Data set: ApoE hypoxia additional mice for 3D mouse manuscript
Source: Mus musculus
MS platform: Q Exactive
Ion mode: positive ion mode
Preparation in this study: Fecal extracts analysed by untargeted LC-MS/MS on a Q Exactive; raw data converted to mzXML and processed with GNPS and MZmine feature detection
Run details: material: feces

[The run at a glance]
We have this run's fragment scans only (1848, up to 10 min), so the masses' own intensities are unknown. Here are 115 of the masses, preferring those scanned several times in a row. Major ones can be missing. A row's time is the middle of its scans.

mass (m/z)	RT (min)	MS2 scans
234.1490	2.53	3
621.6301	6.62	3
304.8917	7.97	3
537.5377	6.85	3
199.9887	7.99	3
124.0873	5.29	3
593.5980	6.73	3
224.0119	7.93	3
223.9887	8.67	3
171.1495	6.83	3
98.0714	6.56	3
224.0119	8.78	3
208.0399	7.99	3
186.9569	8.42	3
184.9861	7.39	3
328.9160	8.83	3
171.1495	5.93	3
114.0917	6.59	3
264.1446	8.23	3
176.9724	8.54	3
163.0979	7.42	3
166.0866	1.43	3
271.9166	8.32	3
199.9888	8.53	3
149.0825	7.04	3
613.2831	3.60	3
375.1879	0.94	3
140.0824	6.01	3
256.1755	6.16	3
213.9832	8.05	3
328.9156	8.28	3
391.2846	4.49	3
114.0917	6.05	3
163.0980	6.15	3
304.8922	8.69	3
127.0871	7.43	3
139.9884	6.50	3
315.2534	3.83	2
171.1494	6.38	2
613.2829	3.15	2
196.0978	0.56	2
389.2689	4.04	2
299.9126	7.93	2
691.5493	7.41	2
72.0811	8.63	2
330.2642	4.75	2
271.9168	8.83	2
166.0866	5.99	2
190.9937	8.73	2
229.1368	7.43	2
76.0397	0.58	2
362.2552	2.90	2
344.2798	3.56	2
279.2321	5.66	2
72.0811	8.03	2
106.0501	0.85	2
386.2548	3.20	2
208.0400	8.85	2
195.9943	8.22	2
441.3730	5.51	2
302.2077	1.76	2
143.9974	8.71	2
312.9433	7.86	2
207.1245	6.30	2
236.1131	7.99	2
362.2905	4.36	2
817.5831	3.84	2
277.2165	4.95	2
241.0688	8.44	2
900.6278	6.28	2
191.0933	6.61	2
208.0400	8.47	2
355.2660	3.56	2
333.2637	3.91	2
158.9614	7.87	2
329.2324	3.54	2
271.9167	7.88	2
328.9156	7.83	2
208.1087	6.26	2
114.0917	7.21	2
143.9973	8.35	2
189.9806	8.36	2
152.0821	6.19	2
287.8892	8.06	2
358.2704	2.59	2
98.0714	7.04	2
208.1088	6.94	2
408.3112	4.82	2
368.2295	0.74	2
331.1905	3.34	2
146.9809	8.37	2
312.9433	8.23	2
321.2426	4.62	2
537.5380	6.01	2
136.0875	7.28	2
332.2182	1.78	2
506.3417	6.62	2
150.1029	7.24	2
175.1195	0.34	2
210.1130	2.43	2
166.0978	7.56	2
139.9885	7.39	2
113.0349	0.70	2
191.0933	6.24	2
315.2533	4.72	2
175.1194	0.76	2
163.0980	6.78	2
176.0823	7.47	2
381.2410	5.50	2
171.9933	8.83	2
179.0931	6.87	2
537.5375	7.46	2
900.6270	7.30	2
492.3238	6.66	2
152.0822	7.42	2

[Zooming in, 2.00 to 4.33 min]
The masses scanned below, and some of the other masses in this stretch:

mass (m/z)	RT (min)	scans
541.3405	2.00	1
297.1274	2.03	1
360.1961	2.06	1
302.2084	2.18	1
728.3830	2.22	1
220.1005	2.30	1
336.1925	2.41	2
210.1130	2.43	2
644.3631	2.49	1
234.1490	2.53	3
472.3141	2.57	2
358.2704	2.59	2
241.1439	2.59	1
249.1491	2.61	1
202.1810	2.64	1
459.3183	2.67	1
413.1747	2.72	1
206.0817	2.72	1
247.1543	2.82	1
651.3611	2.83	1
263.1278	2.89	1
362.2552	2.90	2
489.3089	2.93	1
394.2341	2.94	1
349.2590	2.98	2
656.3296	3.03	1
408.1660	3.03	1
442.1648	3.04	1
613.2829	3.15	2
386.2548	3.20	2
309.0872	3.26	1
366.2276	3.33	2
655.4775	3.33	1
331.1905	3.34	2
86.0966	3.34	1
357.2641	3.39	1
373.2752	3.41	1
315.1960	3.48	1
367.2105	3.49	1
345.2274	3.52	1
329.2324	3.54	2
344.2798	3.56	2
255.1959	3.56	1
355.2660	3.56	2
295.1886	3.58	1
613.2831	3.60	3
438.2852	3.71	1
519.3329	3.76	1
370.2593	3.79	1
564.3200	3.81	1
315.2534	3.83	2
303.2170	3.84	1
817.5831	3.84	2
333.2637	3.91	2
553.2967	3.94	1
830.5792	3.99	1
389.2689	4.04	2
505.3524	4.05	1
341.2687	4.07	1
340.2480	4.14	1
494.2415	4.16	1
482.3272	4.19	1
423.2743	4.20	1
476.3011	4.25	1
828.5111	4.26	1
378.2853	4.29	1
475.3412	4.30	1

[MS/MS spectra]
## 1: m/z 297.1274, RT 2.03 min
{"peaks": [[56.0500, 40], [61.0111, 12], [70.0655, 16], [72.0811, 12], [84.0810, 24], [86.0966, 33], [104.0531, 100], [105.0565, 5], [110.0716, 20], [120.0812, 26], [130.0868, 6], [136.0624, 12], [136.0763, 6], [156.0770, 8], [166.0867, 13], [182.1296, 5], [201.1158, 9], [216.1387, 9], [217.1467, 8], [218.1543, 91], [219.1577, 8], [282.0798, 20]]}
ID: [M+H]+ of C14H20N2O3S; a weak lead is H-Met-Phe-OH, CSCCC(N)C(=O)NC(Cc1ccccc1)C(=O)O or something close to it.
Peak formulas, by exact mass:
  218.1543: C14H20NO+
  216.1387: C14H18NO+
  166.0867: C9H12NO2+
  136.0763: C8H10NO+
  130.0868: C6H12NO2+
  120.0812: C8H10N+
  104.0531: C4H10NS+
  86.0966: C5H12N+
  84.0810: C5H10N+
  72.0811: C4H10N+
  70.0655: C4H8N+
  61.0111: C2H5S+
  56.0500: C3H6N+

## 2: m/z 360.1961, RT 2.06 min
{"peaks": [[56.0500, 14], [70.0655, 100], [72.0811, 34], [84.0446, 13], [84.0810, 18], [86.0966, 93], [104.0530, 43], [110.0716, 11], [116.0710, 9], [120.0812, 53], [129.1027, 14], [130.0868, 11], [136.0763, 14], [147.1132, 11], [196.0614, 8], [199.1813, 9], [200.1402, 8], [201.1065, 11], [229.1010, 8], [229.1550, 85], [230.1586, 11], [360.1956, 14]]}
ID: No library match. Tentative formulas, best first: C16H30N3O4S+ 0.38. Fragments with one fitting formula: 147.1132 C6H15N2O2+, 136.0763 C8H10NO+, 130.0868 C6H12NO2+, 129.1027 C6H13N2O+, 120.0812 C8H10N+, 116.0710 C5H10NO2+, 110.0716 C5H8N3+, 86.0966 C5H12N+, 84.0810 C5H10N+, 84.0446 C4H6NO+, 72.0811 C4H10N+, 70.0655 C4H8N+, 56.0500 C3H6N+. Possible markers: 120.0812 (phenylalanine immonium), 86.0966 (leucine or isoleucine immonium), 84.0810 (lysine or pipecolate immonium).

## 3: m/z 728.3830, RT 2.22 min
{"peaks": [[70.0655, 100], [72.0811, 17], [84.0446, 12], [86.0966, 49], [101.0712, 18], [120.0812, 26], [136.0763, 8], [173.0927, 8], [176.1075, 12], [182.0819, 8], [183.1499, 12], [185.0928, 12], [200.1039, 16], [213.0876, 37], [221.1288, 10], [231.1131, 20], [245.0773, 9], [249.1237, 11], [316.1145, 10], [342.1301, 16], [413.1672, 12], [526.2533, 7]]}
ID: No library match. No confident formula. Fragments with one fitting formula: 173.0927 C7H13N2O3+, 136.0763 C8H10NO+, 120.0812 C8H10N+, 101.0712 C4H9N2O+, 86.0966 C5H12N+, 84.0446 C4H6NO+, 72.0811 C4H10N+, 70.0655 C4H8N+. Possible markers: 120.0812 (phenylalanine immonium), 86.0966 (leucine or isoleucine immonium), 70.0655 (proline immonium).

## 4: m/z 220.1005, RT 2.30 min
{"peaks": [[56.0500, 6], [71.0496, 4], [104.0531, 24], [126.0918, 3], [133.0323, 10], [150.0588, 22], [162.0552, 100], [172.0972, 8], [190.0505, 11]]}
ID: Composition C9H18NO3S+; not identified further. Some main peaks are unassigned, so the spectrum may be mixed.

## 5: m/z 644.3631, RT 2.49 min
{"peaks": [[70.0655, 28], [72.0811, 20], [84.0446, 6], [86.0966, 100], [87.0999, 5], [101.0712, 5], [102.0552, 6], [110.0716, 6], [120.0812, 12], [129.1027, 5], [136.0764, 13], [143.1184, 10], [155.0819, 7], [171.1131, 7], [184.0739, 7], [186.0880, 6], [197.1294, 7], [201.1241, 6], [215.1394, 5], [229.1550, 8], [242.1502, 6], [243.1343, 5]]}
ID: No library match. No confident formula. Fragments with one fitting formula: 171.1131 C8H15N2O2+, 155.0819 C7H11N2O2+, 143.1184 C7H15N2O+, 136.0764 C8H10NO+, 120.0812 C8H10N+, 110.0716 C5H8N3+, 102.0552 C4H8NO2+, 101.0712 C4H9N2O+, 86.0966 C5H12N+, 84.0446 C4H6NO+, 72.0811 C4H10N+, 70.0655 C4H8N+. Possible markers: 70.0655 (proline immonium).

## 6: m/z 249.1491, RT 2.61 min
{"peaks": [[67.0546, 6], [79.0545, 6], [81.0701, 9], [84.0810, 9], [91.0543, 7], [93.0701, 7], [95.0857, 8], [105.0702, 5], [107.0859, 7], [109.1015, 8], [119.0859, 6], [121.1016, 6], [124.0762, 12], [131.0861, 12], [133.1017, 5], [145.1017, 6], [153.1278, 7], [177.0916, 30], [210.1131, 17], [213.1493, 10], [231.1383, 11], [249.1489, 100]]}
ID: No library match. No confident formula. Neutral losses: H2O to 231.1383. Fragments with one fitting formula: 153.1278 C10H17O+, 145.1017 C11H13+, 133.1017 C10H13+, 131.0861 C10H11+, 121.1016 C9H13+, 119.0859 C9H11+, 109.1015 C8H13+, 107.0859 C8H11+, 105.0702 C8H9+, 95.0857 C7H11+, 93.0701 C7H9+, 91.0543 C7H7+, 84.0810 C5H10N+, 81.0701 C6H9+, 79.0545 C6H7+, 67.0546 C5H7+. Possible markers: 91.0543 (benzyl or tropylium), 84.0810 (lysine or pipecolate immonium).

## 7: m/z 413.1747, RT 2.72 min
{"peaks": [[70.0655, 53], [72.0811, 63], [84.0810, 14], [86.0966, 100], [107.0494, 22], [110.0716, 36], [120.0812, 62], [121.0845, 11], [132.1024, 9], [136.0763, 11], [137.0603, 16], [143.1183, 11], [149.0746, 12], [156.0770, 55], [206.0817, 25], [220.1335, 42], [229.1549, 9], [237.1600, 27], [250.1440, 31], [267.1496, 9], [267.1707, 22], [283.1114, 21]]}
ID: Likely formula C19H28N2O6S ([M+H]+, ion C19H29N2O6S+). A better scan would help confirm this.
Possible structures for C19H28N2O6S [M+H]+ (probability):
  CC(C)(CO)C(O)C(=O)NCCC(=O)NCCSC(=O)Cc1ccc(O)cc1 (in silico) (0.14)
  something else (0.86)
Peak formulas, by exact mass:
  283.1114: C13H19N2O3S+
  267.1707: C14H23N2O3+
  267.1496: C17H19N2O+
  250.1440: C14H20NO3+
  237.1600: C13H21N2O2+
  229.1549: C11H21N2O3+
  220.1335: C13H18NO2+
  206.0817: C11H12NO3+
  149.0746: C5H13N2OS+
  143.1183: C7H15N2O+
  137.0603: C8H9O2+
  136.0763: C8H10NO+
  132.1024: C6H14NO2+
  120.0812: C8H10N+
  107.0494: C7H7O+
  86.0966: C5H12N+
  84.0810: C5H10N+
  72.0811: C4H10N+
  70.0655: C4H8N+

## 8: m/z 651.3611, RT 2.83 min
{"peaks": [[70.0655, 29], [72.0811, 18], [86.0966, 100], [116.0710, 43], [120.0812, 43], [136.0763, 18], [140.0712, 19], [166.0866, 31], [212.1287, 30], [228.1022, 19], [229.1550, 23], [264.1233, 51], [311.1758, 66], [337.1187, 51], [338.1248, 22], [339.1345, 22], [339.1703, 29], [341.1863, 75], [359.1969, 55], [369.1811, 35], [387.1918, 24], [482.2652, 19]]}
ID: Best ion formula, uncertain: C32H51N4O10+.
Peak formulas, by exact mass:
  482.2652: C24H38N2O8+•
  387.1918: C21H27N2O5+
  369.1811: C21H25N2O4+
  359.1969: C20H27N2O4+
  341.1863: C20H25N2O3+
  339.1703: C20H23N2O3+
  339.1345: C19H19N2O4+
  337.1187: C19H17N2O4+
  311.1758: C19H23N2O2+
  264.1233: C14H18NO4+
  229.1550: C11H21N2O3+
  228.1022: C14H14NO2+
  212.1287: C11H18NO3+
  166.0866: C9H12NO2+
  140.0712: C7H10NO2+
  136.0763: C8H10NO+
  120.0812: C8H10N+
  116.0710: C5H10NO2+
  86.0966: C5H12N+
  72.0811: C4H10N+
  70.0655: C4H8N+

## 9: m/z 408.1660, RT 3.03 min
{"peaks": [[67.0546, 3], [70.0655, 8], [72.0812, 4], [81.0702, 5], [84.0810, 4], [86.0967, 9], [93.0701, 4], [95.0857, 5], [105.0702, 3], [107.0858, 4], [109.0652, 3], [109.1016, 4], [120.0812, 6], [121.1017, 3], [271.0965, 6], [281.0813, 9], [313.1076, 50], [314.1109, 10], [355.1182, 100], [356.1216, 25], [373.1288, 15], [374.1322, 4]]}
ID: Likely formula C20H22O8 ([M+NH4]+, ion C20H26NO8+).
Possible structures for C20H22O8 [M+NH4]+ (probability):
  COc1cc(CCC(=O)O)cc(-c2cc(CCC(=O)O)cc(OC)c2O)c1O (0.43)
  COc1ccc(-c2c(C(=O)O)cc(OC)c(OC)c2OC)c(CCC(=O)O)c1 (0.05)
  something else (0.52)
Peak formulas, by exact mass:
  373.1288: C20H21O7+
  355.1182: C20H19O6+
  313.1076: C18H17O5+
  281.0813: C17H13O4+
  271.0965: C16H15O4+
  107.0858: C8H11+
  95.0857: C7H11+
  81.0702: C6H9+

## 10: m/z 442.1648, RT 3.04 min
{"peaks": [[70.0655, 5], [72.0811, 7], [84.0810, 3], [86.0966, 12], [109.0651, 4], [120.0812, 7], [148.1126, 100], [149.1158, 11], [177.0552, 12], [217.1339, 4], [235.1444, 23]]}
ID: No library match. Tentative formulas, best first: C19H28N3O7S+ 0.55. The first would be C19H27N3O7S as [M+H]+. Assuming C19H28N3O7S+: peaks explained: 235.1444 C13H19N2O2+, 217.1339 C13H17N2O+, 177.0552 C10H9O3+, 148.1126 C10H14N+, 120.0812 C8H10N+, 86.0966 C5H12N+, 72.0811 C4H10N+, 70.0655 C4H8N+.

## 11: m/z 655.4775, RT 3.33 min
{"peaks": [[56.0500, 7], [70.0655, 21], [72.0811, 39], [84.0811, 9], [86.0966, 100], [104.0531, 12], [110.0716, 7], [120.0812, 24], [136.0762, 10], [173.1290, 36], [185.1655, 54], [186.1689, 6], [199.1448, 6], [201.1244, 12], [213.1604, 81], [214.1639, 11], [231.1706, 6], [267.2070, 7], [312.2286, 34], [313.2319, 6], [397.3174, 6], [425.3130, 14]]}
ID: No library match. Tentative formulas, best first: C33H63N6O7+ 0.54. The first would be C33H62N6O7 as [M+H]+. Assuming C33H63N6O7+: fragments: 425.3130 C22H41N4O4+, 397.3174 C21H41N4O3+, 312.2286 C16H30N3O3+, 267.2070 C15H27N2O2+, 231.1706 C11H23N2O3+, 213.1604 C11H21N2O2+, 201.1244 C9H17N2O3+, 199.1448 C10H19N2O2+, 185.1655 C10H21N2O+, 173.1290 C8H17N2O2+, 136.0762 C8H10NO+, 120.0812 C8H10N+, 110.0716 C5H8N3+, 86.0966 C5H12N+, 84.0811 C5H10N+, 72.0811 C4H10N+, 70.0655 C4H8N+, 56.0500 C3H6N+.

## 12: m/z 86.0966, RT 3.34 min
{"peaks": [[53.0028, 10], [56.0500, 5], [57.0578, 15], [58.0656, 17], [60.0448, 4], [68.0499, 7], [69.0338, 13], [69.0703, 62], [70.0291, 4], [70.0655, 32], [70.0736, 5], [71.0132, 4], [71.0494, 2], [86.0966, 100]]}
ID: Likely formula C5H11N ([M+H]+, ion C5H12N+).
Possible structures for C5H11N [M+H]+ (probability):
  Piperidine, C1CCNCC1 (0.33)
  pentan-2-imine, CCCC(C)=N (0.09)
  something else (0.58)
Peak formulas, by exact mass:
  86.0966: C5H12N+ precursor
  70.0655: C4H8N+
  69.0703: C5H9+
  58.0656: C3H8N+
  56.0500: C3H6N+

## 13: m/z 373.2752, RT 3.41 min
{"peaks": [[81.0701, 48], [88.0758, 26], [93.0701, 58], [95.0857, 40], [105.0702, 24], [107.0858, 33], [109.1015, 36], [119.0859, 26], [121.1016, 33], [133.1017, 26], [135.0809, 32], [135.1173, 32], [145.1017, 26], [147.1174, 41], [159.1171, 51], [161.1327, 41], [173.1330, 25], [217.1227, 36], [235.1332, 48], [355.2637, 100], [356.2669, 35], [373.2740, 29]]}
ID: Composition C24H37O3+; not identified further.
Peak formulas, by exact mass:
  373.2740: C24H37O3+ precursor
  355.2637: C24H35O2+
  235.1332: C14H19O3+
  217.1227: C14H17O2+
  173.1330: C13H17+
  161.1327: C12H17+
  159.1171: C12H15+
  147.1174: C11H15+
  145.1017: C11H13+
  135.1173: C10H15+
  135.0809: C9H11O+
  133.1017: C10H13+
  121.1016: C9H13+
  119.0859: C9H11+
  109.1015: C8H13+
  107.0858: C8H11+
  105.0702: C8H9+
  95.0857: C7H11+
  93.0701: C7H9+
  81.0701: C6H9+

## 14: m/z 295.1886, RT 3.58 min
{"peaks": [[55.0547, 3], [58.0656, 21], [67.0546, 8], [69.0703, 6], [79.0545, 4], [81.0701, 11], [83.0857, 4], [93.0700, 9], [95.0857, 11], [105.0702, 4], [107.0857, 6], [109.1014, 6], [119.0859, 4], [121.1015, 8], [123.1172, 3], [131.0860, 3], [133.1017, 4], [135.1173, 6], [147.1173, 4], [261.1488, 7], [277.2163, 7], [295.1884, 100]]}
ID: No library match. No confident formula. Fragments with one fitting formula: 123.1172 C9H15+, 109.1014 C8H13+, 107.0857 C8H11+, 95.0857 C7H11+, 93.0700 C7H9+, 83.0857 C6H11+, 81.0701 C6H9+, 79.0545 C6H7+, 69.0703 C5H9+, 67.0546 C5H7+, 58.0656 C3H8N+, 55.0547 C4H7+.

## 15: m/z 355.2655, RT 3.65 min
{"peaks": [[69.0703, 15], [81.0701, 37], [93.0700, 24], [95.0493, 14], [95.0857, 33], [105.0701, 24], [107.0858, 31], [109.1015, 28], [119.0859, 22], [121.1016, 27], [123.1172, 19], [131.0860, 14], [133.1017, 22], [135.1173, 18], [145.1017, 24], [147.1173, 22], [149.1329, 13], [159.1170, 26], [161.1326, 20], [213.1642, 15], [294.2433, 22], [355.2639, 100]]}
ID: Best ion formula, uncertain: C24H35O2+.
Peak formulas, by exact mass:
  355.2639: C24H35O2+ precursor
  213.1642: C16H21+
  161.1326: C12H17+
  159.1170: C12H15+
  149.1329: C11H17+
  147.1173: C11H15+
  145.1017: C11H13+
  135.1173: C10H15+
  133.1017: C10H13+
  131.0860: C10H11+
  123.1172: C9H15+
  121.1016: C9H13+
  119.0859: C9H11+
  109.1015: C8H13+
  107.0858: C8H11+
  105.0701: C8H9+
  95.0857: C7H11+
  95.0493: C6H7O+
  93.0700: C7H9+
  81.0701: C6H9+
  69.0703: C5H9+

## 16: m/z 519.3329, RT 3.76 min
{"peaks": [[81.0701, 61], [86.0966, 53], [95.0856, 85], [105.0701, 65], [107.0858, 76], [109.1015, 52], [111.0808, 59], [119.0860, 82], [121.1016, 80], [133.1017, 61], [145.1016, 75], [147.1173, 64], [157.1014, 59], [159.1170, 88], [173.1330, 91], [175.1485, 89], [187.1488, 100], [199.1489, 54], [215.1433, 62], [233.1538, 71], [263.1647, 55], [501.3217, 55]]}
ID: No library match. No confident formula. Neutral losses: H2O to 501.3217. Fragments with one fitting formula: 173.1330 C13H17+, 159.1170 C12H15+, 157.1014 C12H13+, 147.1173 C11H15+, 145.1016 C11H13+, 133.1017 C10H13+, 121.1016 C9H13+, 119.0860 C9H11+, 111.0808 C7H11O+, 109.1015 C8H13+, 107.0858 C8H11+, 105.0701 C8H9+, 95.0856 C7H11+, 86.0966 C5H12N+, 81.0701 C6H9+. Possible markers: 86.0966 (leucine or isoleucine immonium).

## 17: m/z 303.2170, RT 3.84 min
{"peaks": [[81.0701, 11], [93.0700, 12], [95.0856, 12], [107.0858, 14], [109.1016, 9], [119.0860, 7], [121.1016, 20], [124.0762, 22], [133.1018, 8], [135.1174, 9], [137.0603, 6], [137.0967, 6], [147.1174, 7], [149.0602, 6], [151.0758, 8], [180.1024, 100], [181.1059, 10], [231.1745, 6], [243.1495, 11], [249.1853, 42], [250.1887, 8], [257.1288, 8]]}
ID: Likely formula C16H30O5 ([M+H]+, ion C16H31O5+).

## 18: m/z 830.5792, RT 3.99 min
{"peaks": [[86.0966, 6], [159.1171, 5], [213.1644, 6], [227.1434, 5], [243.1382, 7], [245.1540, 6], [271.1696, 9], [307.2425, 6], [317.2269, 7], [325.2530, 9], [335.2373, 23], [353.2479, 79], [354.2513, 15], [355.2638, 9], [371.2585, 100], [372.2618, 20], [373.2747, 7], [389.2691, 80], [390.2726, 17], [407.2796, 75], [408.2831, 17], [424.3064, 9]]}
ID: [2M+NH4]+ of C24H38O5; a weak lead is 3-alpha-7-beta-12-keto, CC(CCC(=O)O)C1CCC2C3C(O)CC4CC(O)CCC4(C)C3CC(=O)C12C or something close to it. Another ion of the same compound would help confirm this.
Peak formulas, by exact mass:
  424.3064: C24H42NO5+
  407.2796: C24H39O5+
  389.2691: C24H37O4+
  373.2747: C24H37O3+
  371.2585: C24H35O3+
  355.2638: C24H35O2+
  353.2479: C24H33O2+
  335.2373: C24H31O+
  325.2530: C23H33O+
  317.2269: C24H29+
  307.2425: C23H31+
  271.1696: C18H23O2+
  245.1540: C16H21O2+
  243.1382: C16H19O2+
  227.1434: C16H19O+
  213.1644: C16H21+
  159.1171: C12H15+
  86.0966: C5H12N+

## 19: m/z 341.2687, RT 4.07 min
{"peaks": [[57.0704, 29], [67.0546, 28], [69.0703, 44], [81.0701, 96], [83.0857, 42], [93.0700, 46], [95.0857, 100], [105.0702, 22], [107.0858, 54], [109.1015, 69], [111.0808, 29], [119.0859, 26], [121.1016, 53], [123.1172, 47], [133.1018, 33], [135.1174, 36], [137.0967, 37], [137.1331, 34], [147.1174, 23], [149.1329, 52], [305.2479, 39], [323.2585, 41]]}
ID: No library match. No confident formula. Neutral losses: H2O to 323.2585, 2 H2O to 305.2479. Fragments with one fitting formula: 149.1329 C11H17+, 137.1331 C10H17+, 137.0967 C9H13O+, 135.1174 C10H15+, 133.1018 C10H13+, 123.1172 C9H15+, 121.1016 C9H13+, 119.0859 C9H11+, 111.0808 C7H11O+, 109.1015 C8H13+, 107.0858 C8H11+, 105.0702 C8H9+, 95.0857 C7H11+, 93.0700 C7H9+, 83.0857 C6H11+, 81.0701 C6H9+, 69.0703 C5H9+, 67.0546 C5H7+, 57.0704 C4H9+.

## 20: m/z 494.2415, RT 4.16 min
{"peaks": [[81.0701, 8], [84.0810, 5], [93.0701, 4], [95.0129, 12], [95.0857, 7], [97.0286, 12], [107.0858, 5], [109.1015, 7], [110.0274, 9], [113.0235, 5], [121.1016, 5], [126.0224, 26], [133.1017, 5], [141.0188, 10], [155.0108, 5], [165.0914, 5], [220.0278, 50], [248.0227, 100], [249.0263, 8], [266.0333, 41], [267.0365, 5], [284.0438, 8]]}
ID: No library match. No confident formula. Fragments with one fitting formula: 141.0188 C6H5O4+, 109.1015 C8H13+, 97.0286 C5H5O2+, 95.0857 C7H11+, 95.0129 C5H3O2+, 84.0810 C5H10N+, 81.0701 C6H9+.

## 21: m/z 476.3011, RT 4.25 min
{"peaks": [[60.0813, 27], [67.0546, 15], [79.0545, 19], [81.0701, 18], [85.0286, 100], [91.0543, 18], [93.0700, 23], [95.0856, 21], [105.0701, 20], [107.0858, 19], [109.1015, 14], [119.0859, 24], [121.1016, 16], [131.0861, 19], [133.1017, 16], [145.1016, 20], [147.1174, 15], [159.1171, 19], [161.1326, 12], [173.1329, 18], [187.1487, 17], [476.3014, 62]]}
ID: A weak lead: CAR 20:6;O2, C27H41NO6, [M+H]+.
Peak formulas, by exact mass:
  476.3014: C27H42NO6+ precursor
  187.1487: C14H19+
  173.1329: C13H17+
  161.1326: C12H17+
  159.1171: C12H15+
  147.1174: C11H15+
  145.1016: C11H13+
  133.1017: C10H13+
  131.0861: C10H11+
  121.1016: C9H13+
  119.0859: C9H11+
  109.1015: C8H13+
  107.0858: C8H11+
  105.0701: C8H9+
  95.0856: C7H11+
  93.0700: C7H9+
  91.0543: C7H7+
  85.0286: C4H5O2+
  81.0701: C6H9+
  79.0545: C6H7+
  67.0546: C5H7+
  60.0813: C3H10N+

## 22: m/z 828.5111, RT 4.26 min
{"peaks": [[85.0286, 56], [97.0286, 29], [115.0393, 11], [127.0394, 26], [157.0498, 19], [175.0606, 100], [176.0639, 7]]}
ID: Likely formula C43H70O14 ([M+NH4]+, ion C43H74NO14+).
Peak formulas, by exact mass:
  175.0606: C7H11O5+
  157.0498: C7H9O4+
  127.0394: C6H7O3+
  115.0393: C5H7O3+
  97.0286: C5H5O2+
  85.0286: C4H5O2+

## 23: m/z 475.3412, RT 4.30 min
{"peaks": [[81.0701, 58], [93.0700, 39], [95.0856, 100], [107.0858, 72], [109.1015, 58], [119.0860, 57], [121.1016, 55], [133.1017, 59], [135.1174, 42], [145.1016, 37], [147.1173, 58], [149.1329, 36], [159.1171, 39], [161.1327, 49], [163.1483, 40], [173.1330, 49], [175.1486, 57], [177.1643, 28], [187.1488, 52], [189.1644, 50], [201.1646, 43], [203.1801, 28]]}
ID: Best ion formula, uncertain: C29H47O5+.
Peak formulas, by exact mass:
  203.1801: C15H23+
  201.1646: C15H21+
  189.1644: C14H21+
  187.1488: C14H19+
  177.1643: C13H21+
  175.1486: C13H19+
  173.1330: C13H17+
  163.1483: C12H19+
  161.1327: C12H17+
  159.1171: C12H15+
  149.1329: C11H17+
  147.1173: C11H15+
  145.1016: C11H13+
  135.1174: C10H15+
  133.1017: C10H13+
  121.1016: C9H13+
  119.0860: C9H11+
  109.1015: C8H13+
  107.0858: C8H11+
  95.0856: C7H11+
  93.0700: C7H9+
  81.0701: C6H9+

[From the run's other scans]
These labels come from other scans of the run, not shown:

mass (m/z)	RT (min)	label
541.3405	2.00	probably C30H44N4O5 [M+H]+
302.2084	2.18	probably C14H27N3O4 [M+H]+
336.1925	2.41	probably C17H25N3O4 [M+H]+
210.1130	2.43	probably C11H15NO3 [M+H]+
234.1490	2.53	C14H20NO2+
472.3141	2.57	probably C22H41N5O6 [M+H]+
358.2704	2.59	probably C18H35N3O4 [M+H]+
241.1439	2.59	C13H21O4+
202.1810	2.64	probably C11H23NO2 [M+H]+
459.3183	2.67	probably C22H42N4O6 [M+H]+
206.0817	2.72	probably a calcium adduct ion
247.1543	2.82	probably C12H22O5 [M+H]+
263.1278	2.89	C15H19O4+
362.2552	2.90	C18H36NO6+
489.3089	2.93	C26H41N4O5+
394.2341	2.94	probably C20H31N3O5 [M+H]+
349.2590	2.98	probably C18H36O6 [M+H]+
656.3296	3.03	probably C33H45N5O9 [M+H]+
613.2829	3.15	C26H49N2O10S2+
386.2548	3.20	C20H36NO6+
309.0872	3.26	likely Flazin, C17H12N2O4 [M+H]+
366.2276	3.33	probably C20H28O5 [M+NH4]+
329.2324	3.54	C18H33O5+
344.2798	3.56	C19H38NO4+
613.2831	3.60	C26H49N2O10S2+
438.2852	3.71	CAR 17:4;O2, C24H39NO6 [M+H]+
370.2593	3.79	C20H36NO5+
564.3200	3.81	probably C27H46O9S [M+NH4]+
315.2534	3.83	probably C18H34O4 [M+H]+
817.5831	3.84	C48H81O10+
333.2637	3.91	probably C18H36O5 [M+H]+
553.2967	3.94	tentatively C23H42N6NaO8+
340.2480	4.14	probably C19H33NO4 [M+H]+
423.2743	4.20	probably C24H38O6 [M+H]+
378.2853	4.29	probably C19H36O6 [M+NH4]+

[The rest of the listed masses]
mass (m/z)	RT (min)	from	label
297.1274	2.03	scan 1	tentatively H-Met-Phe-OH or an isomer, C14H20N2O3S [M+H]+
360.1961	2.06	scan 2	not assigned
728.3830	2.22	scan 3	not assigned
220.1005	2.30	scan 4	probably C9H18NO3S+ (the spectrum may be mixed)
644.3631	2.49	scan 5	not assigned
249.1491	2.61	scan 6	not assigned
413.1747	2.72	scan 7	probably C19H28N2O6S [M+H]+
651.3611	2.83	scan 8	tentatively C32H51N4O10+
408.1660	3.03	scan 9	probably C20H22O8 [M+NH4]+
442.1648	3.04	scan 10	not assigned
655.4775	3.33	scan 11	not assigned
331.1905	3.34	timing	probably [M+H-H2O]+ of the molecule that gives 366.2276 (C20H28O5)
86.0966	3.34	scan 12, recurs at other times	probably C5H11N [M+H]+ (perhaps background, or a peak's tail)
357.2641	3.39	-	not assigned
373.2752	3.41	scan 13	C24H37O3+
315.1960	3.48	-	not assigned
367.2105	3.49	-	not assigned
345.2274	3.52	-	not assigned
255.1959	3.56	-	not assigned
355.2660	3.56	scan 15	tentatively C24H35O2+
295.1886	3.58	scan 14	not assigned
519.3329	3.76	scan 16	not assigned
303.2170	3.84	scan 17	probably C16H30O5 [M+H]+
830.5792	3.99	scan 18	tentatively 3-alpha-7-beta-12-keto or an isomer, C24H38O5 [2M+NH4]+
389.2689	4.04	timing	probably [M+H-H2O]+ of the molecule that gives 830.5792 (tentatively 3-alpha-7-beta-12-keto or an isomer)
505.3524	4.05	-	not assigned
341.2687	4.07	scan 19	not assigned
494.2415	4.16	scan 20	not assigned
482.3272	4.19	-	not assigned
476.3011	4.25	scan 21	tentatively CAR 20:6;O2, C27H41NO6 [M+H]+
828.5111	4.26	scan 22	probably C43H70O14 [M+NH4]+
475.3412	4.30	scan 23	tentatively C29H47O5+

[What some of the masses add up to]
- At 3.33 min, 2 masses probably come from one molecule, C20H28O5: 366.2276 [M+NH4]+ and 331.1905 [M+H-H2O]+.
- At 3.99 min, 2 masses probably come from one molecule, tentatively 3-alpha-7-beta-12-keto or an isomer (C24H38O5): 830.5792 [2M+NH4]+ and 389.2689 [M+H-H2O]+.